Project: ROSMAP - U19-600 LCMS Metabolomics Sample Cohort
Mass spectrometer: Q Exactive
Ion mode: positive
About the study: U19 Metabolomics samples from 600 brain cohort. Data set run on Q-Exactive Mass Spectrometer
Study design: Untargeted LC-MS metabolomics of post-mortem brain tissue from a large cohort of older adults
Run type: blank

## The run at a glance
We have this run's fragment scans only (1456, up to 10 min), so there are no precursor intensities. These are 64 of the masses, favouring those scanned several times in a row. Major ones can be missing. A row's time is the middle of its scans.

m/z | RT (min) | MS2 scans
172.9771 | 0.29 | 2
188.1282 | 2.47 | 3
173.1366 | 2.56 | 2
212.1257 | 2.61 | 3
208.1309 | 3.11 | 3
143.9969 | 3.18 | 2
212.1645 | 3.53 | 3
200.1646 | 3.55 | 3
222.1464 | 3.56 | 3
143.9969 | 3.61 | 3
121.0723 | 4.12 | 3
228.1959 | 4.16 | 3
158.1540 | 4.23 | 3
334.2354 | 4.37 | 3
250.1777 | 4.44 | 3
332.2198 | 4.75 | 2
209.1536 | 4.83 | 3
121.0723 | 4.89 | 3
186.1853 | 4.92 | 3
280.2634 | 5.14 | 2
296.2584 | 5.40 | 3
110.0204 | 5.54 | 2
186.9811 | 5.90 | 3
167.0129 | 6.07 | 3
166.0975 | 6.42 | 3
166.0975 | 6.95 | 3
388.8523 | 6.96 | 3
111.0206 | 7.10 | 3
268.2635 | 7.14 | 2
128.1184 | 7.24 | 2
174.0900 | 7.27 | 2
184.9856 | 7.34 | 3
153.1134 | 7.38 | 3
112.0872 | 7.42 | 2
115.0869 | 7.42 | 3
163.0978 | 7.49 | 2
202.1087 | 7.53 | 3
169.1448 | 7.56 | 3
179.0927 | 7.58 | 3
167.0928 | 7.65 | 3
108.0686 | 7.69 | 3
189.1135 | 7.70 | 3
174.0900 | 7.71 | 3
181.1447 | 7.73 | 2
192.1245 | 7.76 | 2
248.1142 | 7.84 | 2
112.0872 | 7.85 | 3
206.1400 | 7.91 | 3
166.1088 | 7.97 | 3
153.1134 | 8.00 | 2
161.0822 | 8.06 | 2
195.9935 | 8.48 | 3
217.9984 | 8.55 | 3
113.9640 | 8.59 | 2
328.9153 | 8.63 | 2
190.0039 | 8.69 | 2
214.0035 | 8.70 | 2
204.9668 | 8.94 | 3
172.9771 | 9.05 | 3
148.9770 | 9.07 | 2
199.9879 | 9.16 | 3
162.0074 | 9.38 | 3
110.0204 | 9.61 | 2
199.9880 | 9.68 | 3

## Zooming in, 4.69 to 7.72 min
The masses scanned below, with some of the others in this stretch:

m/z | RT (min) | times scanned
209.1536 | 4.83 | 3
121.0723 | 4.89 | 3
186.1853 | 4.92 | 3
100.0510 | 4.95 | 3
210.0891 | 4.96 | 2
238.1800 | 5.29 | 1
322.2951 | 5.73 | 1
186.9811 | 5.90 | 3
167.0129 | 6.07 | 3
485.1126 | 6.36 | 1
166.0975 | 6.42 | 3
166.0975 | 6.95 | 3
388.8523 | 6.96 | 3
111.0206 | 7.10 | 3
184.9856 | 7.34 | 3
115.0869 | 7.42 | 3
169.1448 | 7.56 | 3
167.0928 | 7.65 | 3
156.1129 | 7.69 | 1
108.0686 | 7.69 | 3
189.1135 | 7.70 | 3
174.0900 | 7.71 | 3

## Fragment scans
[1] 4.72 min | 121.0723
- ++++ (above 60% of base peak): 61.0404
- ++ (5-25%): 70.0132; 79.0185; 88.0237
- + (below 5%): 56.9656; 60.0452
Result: Best ion formula, uncertain: C2H9N4O2+. (p = 0.90)

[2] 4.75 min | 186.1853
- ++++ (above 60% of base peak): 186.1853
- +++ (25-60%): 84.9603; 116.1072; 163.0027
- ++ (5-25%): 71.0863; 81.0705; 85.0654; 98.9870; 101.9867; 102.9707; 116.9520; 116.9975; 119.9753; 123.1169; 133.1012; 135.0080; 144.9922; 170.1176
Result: Likely formula C11H23NO ([M+H]+, ion C11H24NO+).

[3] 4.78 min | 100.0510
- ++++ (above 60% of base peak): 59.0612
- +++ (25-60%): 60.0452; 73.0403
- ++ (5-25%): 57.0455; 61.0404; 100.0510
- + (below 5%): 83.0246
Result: Neutral losses: HCN to 73.0403. By mass alone: 73.0403 C2H5N2O+.

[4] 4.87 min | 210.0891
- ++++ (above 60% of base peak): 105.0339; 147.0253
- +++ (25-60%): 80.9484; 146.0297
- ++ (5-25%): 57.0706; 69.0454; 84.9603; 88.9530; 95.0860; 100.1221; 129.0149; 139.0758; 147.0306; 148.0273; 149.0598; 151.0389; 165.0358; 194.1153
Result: Best ion formula, uncertain: C9H17KNO2+. Another ion of the same compound would help confirm this.

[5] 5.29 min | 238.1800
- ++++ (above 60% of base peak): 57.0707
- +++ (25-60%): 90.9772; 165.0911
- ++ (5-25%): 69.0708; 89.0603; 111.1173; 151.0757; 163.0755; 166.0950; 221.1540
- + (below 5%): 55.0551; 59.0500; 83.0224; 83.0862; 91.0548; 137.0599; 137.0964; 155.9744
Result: Likely formula C14H20O2 ([M+NH4]+, ion C14H24NO2+). (p = 0.91).
Candidates for C14H20O2 [M+NH4]+, with the chance of each: 2,2,5,7,8-Pentamethyl-6-chromanol, Cc1c(C)c2c(c(C)c1O)CCC(C)(C)O2: 34%; 2,6-Di-tert-butyl-1,4-benzoquinone, CC(C)(C)C1=CC(=O)C=C(C(C)(C)C)C1=O: 15%; CC(C)(C)C1=CC(=O)C(C(C)(C)C)=CC1=O: 9%; 3,5-Di-tert-butyl-o-benzoquinone, CC(C)(C)C1=CC(=O)C(=O)C(C(C)(C)C)=C1: 4%; other: 38%
Peak assignments: 221.1540: C14H21O2+ (loss of NH3); 165.0911: C10H13O2+ (loss of C4H11N); 151.0757: C9H11O2+ (loss of C5H13N); 137.0599: C8H9O2+; 111.1173: C8H15+; 91.0548: C7H7+; 83.0862: C6H11+; 69.0708: C5H9+; 59.0500: C3H7O+; 57.0707: C4H9+; 55.0551: C4H7+

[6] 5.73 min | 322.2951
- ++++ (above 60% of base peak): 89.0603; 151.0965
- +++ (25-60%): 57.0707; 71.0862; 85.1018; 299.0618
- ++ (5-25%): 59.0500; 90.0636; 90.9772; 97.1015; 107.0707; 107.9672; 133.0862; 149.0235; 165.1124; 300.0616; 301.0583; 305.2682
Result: Likely formula C17H36O4 ([M+NH4]+, ion C17H40NO4+). (p = 0.98). Likely class: Organooxygen compounds.
Candidates for C17H36O4 [M+NH4]+, with the chance of each: 2-[2-(2-undecoxyethoxy)ethoxy]ethanol, CCCCCCCCCCCOCCOCCOCCO: 49%; 2-[2-[2-(8-methyldecoxy)ethoxy]ethoxy]ethanol, CCC(C)CCCCCCCOCCOCCOCCO: 6%; 2-[2-[2-(9-methyldecoxy)ethoxy]ethoxy]ethanol, CC(C)CCCCCCCCOCCOCCOCCO: 5%; other: 40%
Peak assignments: 165.1124: C7H17O4+; 151.0965: C6H15O4+; 107.0707: C4H11O3+; 97.1015: C7H13+; 85.1018: C6H13+; 71.0862: C5H11+; 59.0500: C3H7O+; 57.0707: C4H9+

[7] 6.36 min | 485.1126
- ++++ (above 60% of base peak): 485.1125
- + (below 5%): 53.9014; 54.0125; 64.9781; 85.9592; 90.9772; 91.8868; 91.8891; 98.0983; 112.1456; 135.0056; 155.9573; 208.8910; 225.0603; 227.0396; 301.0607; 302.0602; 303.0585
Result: The ion is C23H21F3N2NaO3S+. Another ion of the same compound would help confirm this. (p = 0.97).
Peak assignments: 485.1125: C23H21F3N2NaO3S+ precursor; 227.0396: C11H6F2N2Na+; 155.9573: C2F2NO3S+

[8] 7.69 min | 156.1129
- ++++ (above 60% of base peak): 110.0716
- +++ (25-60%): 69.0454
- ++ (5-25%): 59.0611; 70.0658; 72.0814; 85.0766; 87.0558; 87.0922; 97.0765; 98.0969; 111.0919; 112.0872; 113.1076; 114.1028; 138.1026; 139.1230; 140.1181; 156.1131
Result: The ion is C7H14N3O+. (p = 0.99).
Peak assignments: 156.1131: C7H14N3O+ precursor; 138.1026: C7H12N3+ (loss of H2O); 114.1028: C5H12N3+ (loss of C2H2O); 113.1076: C6H13N2+ (loss of HNCO); 112.0872: C5H10N3+ (loss of C2H4O); 111.0919: C6H11N2+ (loss of CH3NO); 110.0716: C5H8N3+ (loss of C2H6O); 98.0969: C6H12N+ (loss of CH2N2O); 97.0765: C5H9N2+ (loss of C2H5NO); 87.0922: C4H11N2+ (loss of C3H3NO); 87.0558: C3H7N2O+ (loss of C4H7N); 85.0766: C4H9N2+ (loss of C3H5NO); 72.0814: C4H10N+ (loss of C3H4N2O); 70.0658: C4H8N+ (loss of C3H6N2O); 69.0454: C3H5N2+ (loss of C4H9NO); 59.0611: C2H7N2+ (loss of C5H7NO)

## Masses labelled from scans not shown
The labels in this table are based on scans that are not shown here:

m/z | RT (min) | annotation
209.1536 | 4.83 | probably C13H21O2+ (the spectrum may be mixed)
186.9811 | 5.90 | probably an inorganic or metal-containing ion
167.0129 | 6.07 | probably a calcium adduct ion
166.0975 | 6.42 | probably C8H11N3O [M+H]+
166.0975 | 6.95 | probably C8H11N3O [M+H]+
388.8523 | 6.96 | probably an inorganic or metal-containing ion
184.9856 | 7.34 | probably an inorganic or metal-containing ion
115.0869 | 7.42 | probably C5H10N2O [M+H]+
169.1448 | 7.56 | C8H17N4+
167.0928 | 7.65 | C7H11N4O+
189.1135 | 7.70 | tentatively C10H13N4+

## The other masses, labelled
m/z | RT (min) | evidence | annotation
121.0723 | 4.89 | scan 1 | tentatively C2H9N4O2+
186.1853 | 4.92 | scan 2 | probably C11H23NO [M+H]+
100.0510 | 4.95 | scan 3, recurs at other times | not assigned (perhaps background, or a peak's tail)
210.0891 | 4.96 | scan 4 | tentatively C9H17KNO2+
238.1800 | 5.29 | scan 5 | probably C14H20O2 [M+NH4]+
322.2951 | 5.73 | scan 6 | probably C17H36O4 [M+NH4]+
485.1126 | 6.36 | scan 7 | probably C23H21F3N2NaO3S+
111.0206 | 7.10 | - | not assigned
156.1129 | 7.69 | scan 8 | C7H14N3O+
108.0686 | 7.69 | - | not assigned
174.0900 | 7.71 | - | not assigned